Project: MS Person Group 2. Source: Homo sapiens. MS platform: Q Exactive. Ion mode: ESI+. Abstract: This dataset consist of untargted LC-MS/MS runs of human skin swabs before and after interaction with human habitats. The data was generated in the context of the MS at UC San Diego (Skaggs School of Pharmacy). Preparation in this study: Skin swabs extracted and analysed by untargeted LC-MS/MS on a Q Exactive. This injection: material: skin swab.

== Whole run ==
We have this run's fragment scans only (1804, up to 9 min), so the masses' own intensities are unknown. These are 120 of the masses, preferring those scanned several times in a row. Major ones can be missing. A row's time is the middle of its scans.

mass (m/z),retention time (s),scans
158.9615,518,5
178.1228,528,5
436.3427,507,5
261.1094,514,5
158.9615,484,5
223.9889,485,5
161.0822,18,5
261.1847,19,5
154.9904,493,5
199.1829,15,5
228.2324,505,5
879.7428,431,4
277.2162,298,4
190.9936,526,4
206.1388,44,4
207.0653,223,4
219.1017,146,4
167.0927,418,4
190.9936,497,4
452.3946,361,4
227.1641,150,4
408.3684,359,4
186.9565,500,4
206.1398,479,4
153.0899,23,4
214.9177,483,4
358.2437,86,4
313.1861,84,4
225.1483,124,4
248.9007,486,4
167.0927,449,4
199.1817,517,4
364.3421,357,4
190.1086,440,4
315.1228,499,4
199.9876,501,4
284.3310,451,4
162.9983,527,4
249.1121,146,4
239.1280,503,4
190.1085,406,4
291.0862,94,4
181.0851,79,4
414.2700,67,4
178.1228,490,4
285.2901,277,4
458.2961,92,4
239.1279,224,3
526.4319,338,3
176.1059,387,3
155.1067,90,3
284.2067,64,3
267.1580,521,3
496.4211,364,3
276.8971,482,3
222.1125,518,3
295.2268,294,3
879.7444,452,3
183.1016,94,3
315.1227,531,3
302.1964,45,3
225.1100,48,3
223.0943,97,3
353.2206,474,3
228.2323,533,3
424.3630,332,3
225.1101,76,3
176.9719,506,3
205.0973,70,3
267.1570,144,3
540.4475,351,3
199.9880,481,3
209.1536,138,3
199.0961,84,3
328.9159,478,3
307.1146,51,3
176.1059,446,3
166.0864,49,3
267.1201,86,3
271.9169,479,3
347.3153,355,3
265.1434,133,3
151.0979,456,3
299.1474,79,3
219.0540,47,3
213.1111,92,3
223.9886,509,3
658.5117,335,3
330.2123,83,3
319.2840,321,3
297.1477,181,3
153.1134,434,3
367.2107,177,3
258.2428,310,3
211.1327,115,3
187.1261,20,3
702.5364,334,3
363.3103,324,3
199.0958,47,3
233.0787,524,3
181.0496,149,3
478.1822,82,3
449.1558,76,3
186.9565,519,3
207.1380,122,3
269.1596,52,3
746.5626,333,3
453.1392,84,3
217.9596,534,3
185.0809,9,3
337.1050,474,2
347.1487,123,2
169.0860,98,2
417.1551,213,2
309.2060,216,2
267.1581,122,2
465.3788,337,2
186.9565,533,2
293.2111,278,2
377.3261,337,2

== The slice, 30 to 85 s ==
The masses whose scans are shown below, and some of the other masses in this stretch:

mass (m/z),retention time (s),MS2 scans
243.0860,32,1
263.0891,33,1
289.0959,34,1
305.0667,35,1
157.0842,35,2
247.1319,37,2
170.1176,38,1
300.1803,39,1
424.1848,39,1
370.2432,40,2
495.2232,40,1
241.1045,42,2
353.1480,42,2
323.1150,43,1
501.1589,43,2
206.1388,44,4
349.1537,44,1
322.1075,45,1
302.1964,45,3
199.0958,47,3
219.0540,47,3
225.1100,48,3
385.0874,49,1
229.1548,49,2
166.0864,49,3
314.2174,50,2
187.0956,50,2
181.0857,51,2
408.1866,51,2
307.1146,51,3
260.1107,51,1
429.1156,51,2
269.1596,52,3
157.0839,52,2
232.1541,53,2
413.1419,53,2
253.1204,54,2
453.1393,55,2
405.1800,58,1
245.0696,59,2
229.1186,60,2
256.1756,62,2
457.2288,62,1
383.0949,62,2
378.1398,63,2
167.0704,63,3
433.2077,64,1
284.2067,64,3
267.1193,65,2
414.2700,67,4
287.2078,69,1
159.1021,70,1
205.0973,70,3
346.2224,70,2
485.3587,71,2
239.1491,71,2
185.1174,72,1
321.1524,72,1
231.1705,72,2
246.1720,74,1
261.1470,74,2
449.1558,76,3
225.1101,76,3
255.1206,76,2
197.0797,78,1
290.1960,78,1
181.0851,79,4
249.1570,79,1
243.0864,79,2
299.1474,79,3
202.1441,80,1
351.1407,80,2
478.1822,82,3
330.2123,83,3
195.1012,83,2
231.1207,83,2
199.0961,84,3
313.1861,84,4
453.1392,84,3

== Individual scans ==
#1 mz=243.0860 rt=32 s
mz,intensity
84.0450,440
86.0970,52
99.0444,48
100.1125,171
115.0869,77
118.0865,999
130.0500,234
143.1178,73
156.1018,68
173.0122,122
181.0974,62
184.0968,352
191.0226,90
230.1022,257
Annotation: By mass alone: 84.0450 C4H6NO+. Possible markers: 84.0450 (glutamate or glutamine fragment).

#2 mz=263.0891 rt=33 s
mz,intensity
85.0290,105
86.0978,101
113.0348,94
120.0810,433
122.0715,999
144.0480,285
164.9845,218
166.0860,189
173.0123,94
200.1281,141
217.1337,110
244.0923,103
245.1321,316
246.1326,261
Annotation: By mass alone: 122.0715 C6H8N3+, 120.0810 C8H10N+, 113.0348 C4H5N2O2+, 85.0290 C4H5O2+. Possible markers: 120.0810 (phenylalanine immonium).

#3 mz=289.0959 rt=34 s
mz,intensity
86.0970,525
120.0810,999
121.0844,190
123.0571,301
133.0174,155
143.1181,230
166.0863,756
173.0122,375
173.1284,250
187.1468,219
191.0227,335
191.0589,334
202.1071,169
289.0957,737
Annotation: By mass alone: 143.1181 C7H15N2O+, 120.0810 C8H10N+, 86.0970 C5H12N+. Possible markers: 120.0810 (phenylalanine immonium), 86.0970 (leucine or isoleucine immonium).

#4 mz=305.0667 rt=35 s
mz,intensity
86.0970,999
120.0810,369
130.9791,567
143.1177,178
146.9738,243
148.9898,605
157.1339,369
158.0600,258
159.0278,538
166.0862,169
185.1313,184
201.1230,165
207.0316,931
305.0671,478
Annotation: By mass alone: 86.0970 C5H12N+. Possible markers: 86.0970 (leucine or isoleucine immonium).

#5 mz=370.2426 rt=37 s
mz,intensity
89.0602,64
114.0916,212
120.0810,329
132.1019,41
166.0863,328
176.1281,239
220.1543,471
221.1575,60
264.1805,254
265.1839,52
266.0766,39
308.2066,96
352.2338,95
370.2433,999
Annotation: Best ion formula, uncertain: C16H36NO8+.
Annotated peaks:
  370.2433 = C16H36NO8+ precursor
  352.2338 = C16H34NO7+
  308.2066 = C14H30NO6+
  264.1805 = C12H26NO5+
  220.1543 = C10H22NO4+
  176.1281 = C8H18NO3+
  166.0863 = C9H12NO2+
  132.1019 = C6H14NO2+
  120.0810 = C8H10N+
  114.0916 = C6H12NO+
  89.0602 = C4H9O2+

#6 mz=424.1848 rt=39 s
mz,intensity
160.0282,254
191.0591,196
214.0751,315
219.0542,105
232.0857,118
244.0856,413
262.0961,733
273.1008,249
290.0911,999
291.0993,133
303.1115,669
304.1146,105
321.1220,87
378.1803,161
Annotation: Precursor loses CH2O2 to 378.1803.

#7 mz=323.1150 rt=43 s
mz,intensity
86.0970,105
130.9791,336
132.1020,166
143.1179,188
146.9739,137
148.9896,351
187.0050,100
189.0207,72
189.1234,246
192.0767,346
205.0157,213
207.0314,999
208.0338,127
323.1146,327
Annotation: By mass alone: 143.1179 C7H15N2O+, 132.1020 C6H14NO2+, 86.0970 C5H12N+.

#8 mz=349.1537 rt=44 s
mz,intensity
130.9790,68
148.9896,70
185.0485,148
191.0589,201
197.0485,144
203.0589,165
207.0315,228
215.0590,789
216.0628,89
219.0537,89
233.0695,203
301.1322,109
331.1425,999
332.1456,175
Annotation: Reads as metal adduct ion.

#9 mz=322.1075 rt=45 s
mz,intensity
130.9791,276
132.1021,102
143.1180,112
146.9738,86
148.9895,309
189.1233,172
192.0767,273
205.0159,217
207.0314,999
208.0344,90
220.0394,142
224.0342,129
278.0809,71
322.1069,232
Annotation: By mass alone: 143.1180 C7H15N2O+, 132.1021 C6H14NO2+.

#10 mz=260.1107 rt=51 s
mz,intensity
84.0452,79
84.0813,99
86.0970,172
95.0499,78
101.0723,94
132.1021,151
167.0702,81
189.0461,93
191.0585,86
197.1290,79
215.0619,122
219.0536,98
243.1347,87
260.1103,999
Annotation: By mass alone: 132.1021 C6H14NO2+, 95.0499 C6H7O+, 86.0970 C5H12N+, 84.0813 C5H10N+. Possible markers: 86.0970 (leucine or isoleucine immonium), 84.0813 (lysine or pipecolate immonium).

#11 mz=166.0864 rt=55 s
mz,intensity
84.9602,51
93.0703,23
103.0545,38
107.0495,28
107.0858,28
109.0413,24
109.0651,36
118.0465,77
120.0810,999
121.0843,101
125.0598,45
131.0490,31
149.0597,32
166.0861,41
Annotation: Formula C9H11NO2, ion [M+H]+. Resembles Phenylalanine (NC(Cc1ccccc1)C(=O)O) but not peak for peak; possibly an isomer. (Organic acids and derivatives > Carboxylic acids and derivatives).
Annotated peaks:
  166.0861 = C9H12NO2+ precursor
  149.0597 = C9H9O2+
  131.0490 = C9H7O+
  120.0810 = C8H10N+
  107.0495 = C7H7O+
  103.0545 = C8H7+
  93.0703 = C7H9+

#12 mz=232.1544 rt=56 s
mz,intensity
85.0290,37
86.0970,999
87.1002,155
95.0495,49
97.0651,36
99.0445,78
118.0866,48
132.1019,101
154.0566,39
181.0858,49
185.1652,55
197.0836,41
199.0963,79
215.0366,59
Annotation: The ion is C11H22NO4+. Likely class: Carboxylic acids and derivatives.
Annotated peaks:
  132.1019 = C6H14NO2+
  118.0866 = C5H12NO2+
  99.0445 = C5H7O2+
  95.0495 = C6H7O+
  86.0970 = C5H12N+

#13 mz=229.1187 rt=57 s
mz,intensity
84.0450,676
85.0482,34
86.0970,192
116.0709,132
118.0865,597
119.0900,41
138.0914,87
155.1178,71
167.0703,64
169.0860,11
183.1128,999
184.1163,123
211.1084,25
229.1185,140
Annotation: [M+H]+ of Pyroglutamylvaline (C10H16N2O4); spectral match. CC(C)C(NC(=O)C1CCC(=O)N1)C(=O)O A positional isomer or stereoisomer could give the same spectrum. (Organic acids and derivatives > Carboxylic acids and derivatives).
Annotated peaks:
  229.1185 = C10H17N2O4+ precursor
  211.1084 = C10H15N2O3+
  183.1128 = C9H15N2O2+
  155.1178 = C8H15N2O+
  138.0914 = C8H12NO+
  118.0865 = C5H12NO2+
  116.0709 = C5H10NO2+
  86.0970 = C5H12N+
  84.0450 = C4H6NO+ (*C1CCC(=O)N1)

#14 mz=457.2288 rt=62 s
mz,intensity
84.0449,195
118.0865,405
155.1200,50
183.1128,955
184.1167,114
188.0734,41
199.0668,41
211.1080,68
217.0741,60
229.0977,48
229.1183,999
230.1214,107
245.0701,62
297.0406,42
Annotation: Appears at about the same time as scan 13, and together they fit one molecule, C10H16N2O4, as [M+H]+ there and [2M+H]+ here. So this ion is probably C20H33N4O8+.
Annotated peaks:
  229.1183 = C10H17N2O4+
  229.0977 = C13H13N2O2+
  211.1080 = C10H15N2O3+
  183.1128 = C9H15N2O2+
  118.0865 = C5H12NO2+
  84.0449 = C4H6NO+

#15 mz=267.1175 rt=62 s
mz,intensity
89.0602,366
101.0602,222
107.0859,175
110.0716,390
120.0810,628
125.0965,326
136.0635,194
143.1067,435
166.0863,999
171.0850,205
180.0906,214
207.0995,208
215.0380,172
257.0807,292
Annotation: By mass alone: 125.0965 C8H13O+, 120.0810 C8H10N+, 110.0716 C5H8N3+, 107.0859 C8H11+, 101.0602 C5H9O2+, 89.0602 C4H9O2+. Possible markers: 120.0810 (phenylalanine immonium), 110.0716 (histidine immonium), 89.0602 (polyethylene glycol unit).

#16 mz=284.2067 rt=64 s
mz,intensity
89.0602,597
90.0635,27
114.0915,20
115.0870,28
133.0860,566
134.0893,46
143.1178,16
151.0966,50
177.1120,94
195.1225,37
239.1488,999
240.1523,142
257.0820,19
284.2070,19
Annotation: Tentatively 3,6,9,12,15-Pentaoxaheptadecan-1-ol, CCOCCOCCOCCOCCOCCO (C12H26O6, [M+NH4]+). Likely class: Organooxygen compounds.
Chance of each structure for C12H26O6 [M+NH4]+:
  3,6,9,12,15-Pentaoxaheptadecan-1-ol, CCOCCOCCOCCOCCOCCO (55%)
  not listed (45%)
Annotated peaks:
  284.2070 = C12H30NO6+ precursor
  239.1488 = C10H23O6+
  151.0966 = C6H15O4+
  89.0602 = C4H9O2+

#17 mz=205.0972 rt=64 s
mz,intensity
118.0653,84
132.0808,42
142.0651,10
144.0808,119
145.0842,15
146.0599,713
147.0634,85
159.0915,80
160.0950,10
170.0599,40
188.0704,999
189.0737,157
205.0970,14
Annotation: [M+H]+ of Tryptophan (C11H12N2O2); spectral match. c12ccccc1[nH]cc2CC(N)C(=O)O The spectrum does not separate it from O=C(O)CNCc1c[nH]c2ccccc12. Belongs to Indoles and derivatives.
Annotated peaks:
  205.0970 = C11H13N2O2+ precursor
  188.0704 = C11H10NO2+
  170.0599 = C11H8NO+
  159.0915 = C10H11N2+
  146.0599 = C9H8NO+
  144.0808 = C10H10N+
  142.0651 = C10H8N+
  132.0808 = C9H10N+
  118.0653 = C8H8N+

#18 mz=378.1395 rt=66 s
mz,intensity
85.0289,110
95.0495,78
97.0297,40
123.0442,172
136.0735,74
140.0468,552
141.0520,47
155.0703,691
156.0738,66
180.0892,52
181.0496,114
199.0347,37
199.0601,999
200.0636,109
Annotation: [M+NH4]+ of C15H20O10: Glucosyringic acid, COc1cc(C(=O)O)cc(OC)c1OC1OC(CO)C(O)C(O)C1O, or an isomer much like it. Likely class: Tannins.
Chance of each structure for C15H20O10 [M+NH4]+:
  Glucosyringic acid, COc1cc(C(=O)O)cc(OC)c1OC1OC(CO)C(O)C(O)C1O (40%)
  Benzoic acid + 1O, 2MeO, O-Hex, COc1cc(C(=O)OC2OC(CO)C(O)C(O)C2O)cc(OC)c1O (12%)
  not listed (48%)
Annotated peaks:
  199.0601 = C9H11O5+
  181.0496 = C9H9O4+
  155.0703 = C8H11O3+
  140.0468 = C7H8O3+•
  123.0442 = C7H7O2+
  95.0495 = C6H7O+
  85.0289 = C4H5O2+

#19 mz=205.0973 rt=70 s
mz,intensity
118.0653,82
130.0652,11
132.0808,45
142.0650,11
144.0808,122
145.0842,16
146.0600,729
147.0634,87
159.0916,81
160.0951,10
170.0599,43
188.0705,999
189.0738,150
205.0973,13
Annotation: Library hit: Tryptophan; C11H12N2O2; [M+H]+; NC(Cc1c[nH]c2ccccc12)C(=O)O. The spectrum does not separate it from O=C(O)CNCc1c[nH]c2ccccc12. Compound class: Organoheterocyclic compounds > Indoles and derivatives.
Annotated peaks:
  205.0973 = C11H13N2O2+ precursor
  188.0705 = C11H10NO2+
  170.0599 = C11H8NO+
  159.0916 = C10H11N2+
  146.0600 = C9H8NO+
  144.0808 = C10H10N+
  142.0650 = C10H8N+
  132.0808 = C9H10N+
  130.0652 = C9H8N+
  118.0653 = C8H8N+

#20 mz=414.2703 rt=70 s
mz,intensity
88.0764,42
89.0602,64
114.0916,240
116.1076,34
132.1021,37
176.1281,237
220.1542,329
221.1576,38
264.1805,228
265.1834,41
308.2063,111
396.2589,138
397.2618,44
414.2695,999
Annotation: Best ion formula, uncertain: C18H40NO9+.
Annotated peaks:
  414.2695 = C18H40NO9+ precursor
  396.2589 = C18H38NO8+
  308.2063 = C14H30NO6+
  264.1805 = C12H26NO5+
  220.1542 = C10H22NO4+
  176.1281 = C8H18NO3+
  132.1021 = C6H14NO2+
  116.1076 = C6H14NO+
  114.0916 = C6H12NO+
  89.0602 = C4H9O2+
  88.0764 = C4H10NO+

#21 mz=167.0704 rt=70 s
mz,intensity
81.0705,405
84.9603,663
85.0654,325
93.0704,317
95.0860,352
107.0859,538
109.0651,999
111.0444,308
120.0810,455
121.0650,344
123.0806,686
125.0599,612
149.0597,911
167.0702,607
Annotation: Level 4: C9H11O3+.
Annotated peaks:
  167.0702 = C9H11O3+ precursor
  149.0597 = C9H9O2+
  125.0599 = C7H9O2+
  123.0806 = C8H11O+
  121.0650 = C8H9O+
  111.0444 = C6H7O2+
  109.0651 = C7H9O+
  95.0860 = C7H11+
  93.0704 = C7H9+
  85.0654 = C5H9O+
  81.0705 = C6H9+

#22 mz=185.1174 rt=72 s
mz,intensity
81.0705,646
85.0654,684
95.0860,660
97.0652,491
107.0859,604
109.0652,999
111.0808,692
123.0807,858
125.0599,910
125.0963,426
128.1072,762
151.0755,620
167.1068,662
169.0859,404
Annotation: C10H17O3+; most likely C10H16O3 as [M+H]+. No structure assigned.
Annotated peaks:
  169.0859 = C9H13O3+
  167.1068 = C10H15O2+
  151.0755 = C9H11O2+
  125.0963 = C8H13O+
  125.0599 = C7H9O2+
  123.0807 = C8H11O+
  111.0808 = C7H11O+
  109.0652 = C7H9O+
  107.0859 = C8H11+
  97.0652 = C6H9O+
  95.0860 = C7H11+
  85.0654 = C5H9O+
  81.0705 = C6H9+

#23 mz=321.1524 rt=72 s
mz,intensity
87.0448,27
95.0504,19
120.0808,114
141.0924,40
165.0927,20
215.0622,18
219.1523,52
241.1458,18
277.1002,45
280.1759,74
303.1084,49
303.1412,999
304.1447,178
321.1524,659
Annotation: Precursor loses H2O to 303.1412. By mass alone: 120.0808 C8H10N+.

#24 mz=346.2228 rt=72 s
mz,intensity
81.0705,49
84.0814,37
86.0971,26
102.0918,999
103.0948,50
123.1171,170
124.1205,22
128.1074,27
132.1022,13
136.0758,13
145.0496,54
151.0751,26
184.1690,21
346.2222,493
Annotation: C17H32NO6+; most likely C17H31NO6 as [M+H]+. No structure assigned.
Chance of each structure for C17H31NO6 [M+H]+:
  CC1(C)CC(OC(=O)CCC(=O)OCCO)CC(C)(C)N1CCO (in silico) (16%)
  CC1(C)CC(OCCOC(=O)CCC(=O)O)CC(C)(C)N1CCO (in silico) (5%)
  not listed (79%)
Annotated peaks:
  346.2222 = C17H32NO6+ precursor
  145.0496 = C6H9O4+
  123.1171 = C9H15+
  102.0918 = C5H12NO+
  81.0705 = C6H9+

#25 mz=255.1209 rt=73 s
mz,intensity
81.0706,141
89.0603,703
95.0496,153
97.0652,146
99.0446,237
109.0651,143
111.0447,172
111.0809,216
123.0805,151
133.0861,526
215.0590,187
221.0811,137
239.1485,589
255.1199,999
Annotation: By mass alone: 123.0805 C8H11O+, 111.0809 C7H11O+, 99.0446 C5H7O2+, 97.0652 C6H9O+, 89.0603 C4H9O2+, 81.0706 C6H9+. Possible markers: 89.0603 (polyethylene glycol unit).

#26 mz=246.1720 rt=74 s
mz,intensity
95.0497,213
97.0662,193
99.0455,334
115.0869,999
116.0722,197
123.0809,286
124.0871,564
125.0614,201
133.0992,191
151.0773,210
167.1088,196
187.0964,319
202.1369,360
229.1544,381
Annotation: By mass alone: 124.0871 C6H10N3+.

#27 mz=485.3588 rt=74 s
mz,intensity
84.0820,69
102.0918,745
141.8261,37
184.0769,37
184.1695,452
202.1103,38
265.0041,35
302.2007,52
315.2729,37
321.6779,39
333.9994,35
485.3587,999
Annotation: C26H49N2O6+; most likely C26H48N2O6 as [M+H]+. No structure assigned.
Chance of each structure for C26H48N2O6 [M+H]+:
  CC1(C)CC(OC(=O)CCC(=O)OC2CC(C)(C)N(CCO)C(C)(C)C2)CC(C)(C)N1CCO (49%)
  CCON1C(C)(C)CC(OC(=O)CCC(=O)OC2CC(C)(C)N(OCC)C(C)(C)C2)CC1(C)C (5%)
  not listed (46%)
Annotated peaks:
  485.3587 = C26H49N2O6+ precursor
  184.1695 = C11H22NO+
  184.0769 = C12H10NO+
  102.0918 = C5H12NO+

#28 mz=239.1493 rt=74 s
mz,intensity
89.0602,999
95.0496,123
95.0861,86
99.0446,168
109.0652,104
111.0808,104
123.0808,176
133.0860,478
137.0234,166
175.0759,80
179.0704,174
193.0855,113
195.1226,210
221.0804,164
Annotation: Best ion formula, uncertain: C10H23O6+.
Chance of each structure for C10H22O6 [M+H]+:
  pentaethylene glycol, OCCOCCOCCOCCOCCO (43%)
  not listed (57%)
Annotated peaks:
  195.1226 = C8H19O5+
  123.0808 = C8H11O+
  111.0808 = C7H11O+
  109.0652 = C7H9O+
  99.0446 = C5H7O2+
  95.0861 = C7H11+
  95.0496 = C6H7O+
  89.0602 = C4H9O2+

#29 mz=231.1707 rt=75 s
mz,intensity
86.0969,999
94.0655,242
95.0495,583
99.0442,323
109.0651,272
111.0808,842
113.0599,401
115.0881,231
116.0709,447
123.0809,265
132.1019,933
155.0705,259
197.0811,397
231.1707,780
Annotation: C11H23N2O3+; most likely C11H22N2O3 as [M+H]+. No structure assigned. Likely class: Carboxylic acids and derivatives.
Annotated peaks:
  231.1707 = C11H23N2O3+ precursor
  132.1019 = C6H14NO2+
  123.0809 = C8H11O+
  116.0709 = C5H10NO2+
  113.0599 = C6H9O2+
  111.0808 = C7H11O+
  109.0651 = C7H9O+
  99.0442 = C5H7O2+
  95.0495 = C6H7O+
  94.0655 = C6H8N+
  86.0969 = C5H12N+

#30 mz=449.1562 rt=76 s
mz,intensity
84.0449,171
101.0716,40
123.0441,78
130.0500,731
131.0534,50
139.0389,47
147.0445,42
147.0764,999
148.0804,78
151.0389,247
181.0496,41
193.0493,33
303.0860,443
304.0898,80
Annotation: C21H25N2O9+; most likely C21H24N2O9 as [M+H]+. No structure assigned.
Chance of each structure for C21H24N2O9 [M+H]+:
  NC(=O)CCC(NCc1c(O)cc(O)c2c1OC(c1ccc(O)c(O)c1)C(O)C2)C(=O)O (in silico) (15%)
  not listed (85%)
Annotated peaks:
  303.0860 = C16H15O6+
  181.0496 = C9H9O4+
  151.0389 = C8H7O3+
  147.0764 = C5H11N2O3+
  147.0445 = C9H7O2+
  139.0389 = C7H7O3+
  130.0500 = C5H8NO3+
  123.0441 = C7H7O2+
  101.0716 = C4H9N2O+
  84.0449 = C4H6NO+

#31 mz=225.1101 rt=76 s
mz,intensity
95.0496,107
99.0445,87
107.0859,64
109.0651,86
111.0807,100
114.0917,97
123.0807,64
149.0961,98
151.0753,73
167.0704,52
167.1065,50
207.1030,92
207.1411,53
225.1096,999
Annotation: Best ion formula, uncertain: C10H18NaO4+. A better scan would help confirm this.
Annotated peaks:
  225.1096 = C10H18NaO4+ precursor
  167.1065 = C10H15O2+
  151.0753 = C9H11O2+
  149.0961 = C10H13O+
  123.0807 = C8H11O+
  111.0807 = C7H11O+
  109.0651 = C7H9O+
  107.0859 = C8H11+
  99.0445 = C5H7O2+
  95.0496 = C6H7O+

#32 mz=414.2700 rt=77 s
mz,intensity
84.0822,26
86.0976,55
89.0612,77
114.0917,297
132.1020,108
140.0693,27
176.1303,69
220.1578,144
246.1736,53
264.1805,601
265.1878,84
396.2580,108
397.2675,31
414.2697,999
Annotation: C18H40NO9+; most likely C18H39NO9 as [M+H]+. No structure assigned. A better scan would help confirm this.
Chance of each structure for C18H39NO9 [M+H]+:
  OCCOCCOCCNCCOCCOCCOCCOCCOCCO (14%)
  OCCOCCOCCN(CCOCCOCCO)CCOCCOCCO (8%)
  not listed (78%)
Annotated peaks:
  414.2697 = C18H40NO9+ precursor
  264.1805 = C12H26NO5+
  132.1020 = C6H14NO2+
  114.0917 = C6H12NO+

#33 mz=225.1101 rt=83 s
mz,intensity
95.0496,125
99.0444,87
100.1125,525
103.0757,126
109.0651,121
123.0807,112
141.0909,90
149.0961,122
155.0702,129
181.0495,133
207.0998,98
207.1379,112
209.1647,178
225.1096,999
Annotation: C10H18NaO4+; most likely C10H18O4 as [M+Na]+. No structure assigned.
Annotated peaks:
  225.1096 = C10H18NaO4+ precursor
  207.0998 = C10H16NaO3+
  155.0702 = C8H11O3+
  149.0961 = C10H13O+
  141.0909 = C8H13O2+
  123.0807 = C8H11O+
  109.0651 = C7H9O+
  103.0757 = C5H11O2+
  99.0444 = C5H7O2+
  95.0496 = C6H7O+

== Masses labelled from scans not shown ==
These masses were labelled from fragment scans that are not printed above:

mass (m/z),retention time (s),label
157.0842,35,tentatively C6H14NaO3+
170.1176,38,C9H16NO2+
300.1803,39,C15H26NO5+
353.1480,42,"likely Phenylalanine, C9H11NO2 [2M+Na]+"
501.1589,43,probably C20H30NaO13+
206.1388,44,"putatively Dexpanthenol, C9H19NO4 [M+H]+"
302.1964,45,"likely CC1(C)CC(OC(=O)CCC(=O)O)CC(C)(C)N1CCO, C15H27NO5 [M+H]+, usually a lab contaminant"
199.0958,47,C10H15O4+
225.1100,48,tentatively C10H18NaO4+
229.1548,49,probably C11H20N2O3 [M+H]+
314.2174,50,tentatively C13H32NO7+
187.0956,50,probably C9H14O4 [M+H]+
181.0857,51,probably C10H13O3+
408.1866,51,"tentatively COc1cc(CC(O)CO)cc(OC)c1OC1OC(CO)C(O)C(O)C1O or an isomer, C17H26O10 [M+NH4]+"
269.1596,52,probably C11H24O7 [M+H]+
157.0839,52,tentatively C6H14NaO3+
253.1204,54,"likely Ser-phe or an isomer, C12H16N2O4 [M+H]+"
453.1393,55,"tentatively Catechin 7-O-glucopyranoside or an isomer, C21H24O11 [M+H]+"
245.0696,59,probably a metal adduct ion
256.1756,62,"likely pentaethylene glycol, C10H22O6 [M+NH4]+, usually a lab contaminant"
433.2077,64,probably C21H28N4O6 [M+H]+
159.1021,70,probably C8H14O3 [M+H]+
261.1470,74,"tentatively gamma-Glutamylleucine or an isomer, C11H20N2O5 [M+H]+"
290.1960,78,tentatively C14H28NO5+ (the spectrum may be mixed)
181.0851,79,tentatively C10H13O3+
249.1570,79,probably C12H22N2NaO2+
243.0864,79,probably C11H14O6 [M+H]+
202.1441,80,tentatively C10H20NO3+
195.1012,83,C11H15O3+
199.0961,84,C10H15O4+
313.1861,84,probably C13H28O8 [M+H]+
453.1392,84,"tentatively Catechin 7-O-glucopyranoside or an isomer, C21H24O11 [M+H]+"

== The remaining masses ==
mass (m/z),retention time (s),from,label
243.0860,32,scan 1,unknown
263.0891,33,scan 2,unknown
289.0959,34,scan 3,unknown
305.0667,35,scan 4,unknown
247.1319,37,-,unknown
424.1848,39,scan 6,unknown
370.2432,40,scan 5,tentatively C16H36NO8+
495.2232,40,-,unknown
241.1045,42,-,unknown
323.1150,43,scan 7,unknown
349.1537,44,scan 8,probably a metal adduct ion
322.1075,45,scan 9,unknown
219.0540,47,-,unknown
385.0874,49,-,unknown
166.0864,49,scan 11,"tentatively Phenylalanine or an isomer, C9H11NO2 [M+H]+"
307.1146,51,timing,probably [M+K]+ of the molecule that gives 269.1596 (C11H24O7)
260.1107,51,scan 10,unknown
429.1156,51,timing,probably [M+K]+ of the molecule that gives 408.1866 (tentatively COc1cc(CC(O)CO)cc(OC)c1OC1OC(CO)C(O)C(O)C1O or an isomer)
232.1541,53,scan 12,C11H22NO4+
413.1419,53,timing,probably [M+Na]+ of the molecule that gives 408.1866 (tentatively COc1cc(CC(O)CO)cc(OC)c1OC1OC(CO)C(O)C(O)C1O or an isomer)
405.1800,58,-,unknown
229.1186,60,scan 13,"putatively Pyroglutamylvaline, C10H16N2O4 [M+H]+"
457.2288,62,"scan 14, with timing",probably [2M+H]+ of the molecule that gives 229.1186 (putatively Pyroglutamylvaline)
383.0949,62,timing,probably [M+Na]+ of the molecule that gives 378.1398 (Glucosyringic acid or an isomer)
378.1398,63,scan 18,"Glucosyringic acid or an isomer, C15H20O10 [M+NH4]+"
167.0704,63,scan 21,C9H11O3+
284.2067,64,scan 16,"tentatively 3,6,9,12,15-Pentaoxaheptadecan-1-ol, C12H26O6 [M+NH4]+, usually a lab contaminant"
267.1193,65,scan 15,unknown
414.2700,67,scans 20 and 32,probably C18H39NO9 [M+H]+
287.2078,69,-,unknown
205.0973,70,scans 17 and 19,"putatively Tryptophan or an isomer, C11H12N2O2 [M+H]+"
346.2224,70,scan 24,probably C17H31NO6 [M+H]+
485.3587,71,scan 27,probably C26H48N2O6 [M+H]+
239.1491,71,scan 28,tentatively C10H23O6+
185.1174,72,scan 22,probably C10H16O3 [M+H]+
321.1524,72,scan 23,unknown
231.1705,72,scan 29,probably C11H22N2O3 [M+H]+
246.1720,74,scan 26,unknown
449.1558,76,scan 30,probably C21H24N2O9 [M+H]+
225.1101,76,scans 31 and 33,probably C10H18O4 [M+Na]+
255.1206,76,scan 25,unknown
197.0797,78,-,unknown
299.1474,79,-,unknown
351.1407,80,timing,probably [M+K]+ of the molecule that gives 313.1861 (C13H28O8)
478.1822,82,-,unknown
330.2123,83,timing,probably [M+NH4]+ of the molecule that gives 313.1861 (C13H28O8)
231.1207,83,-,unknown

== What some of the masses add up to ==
- At 51 s, 3 masses probably come from one molecule, tentatively COc1cc(CC(O)CO)cc(OC)c1OC1OC(CO)C(O)C(O)C1O or an isomer (C17H26O10): 408.1866 [M+NH4]+, 413.1419 [M+Na]+ and 429.1156 [M+K]+.
- At 52 s, 2 masses probably come from one molecule, C11H24O7: 269.1596 [M+H]+ and 307.1146 [M+K]+.
- At 60 s, 2 masses probably come from one molecule, putatively Pyroglutamylvaline (C10H16N2O4): 229.1186 [M+H]+ and 457.2288 [2M+H]+.
- At 63 s, 2 masses probably come from one molecule, Glucosyringic acid or an isomer (C15H20O10): 378.1398 [M+NH4]+ and 383.0949 [M+Na]+.
- At 84 s, 3 masses probably come from one molecule, C13H28O8: 313.1861 [M+H]+, 330.2123 [M+NH4]+ and 351.1407 [M+K]+.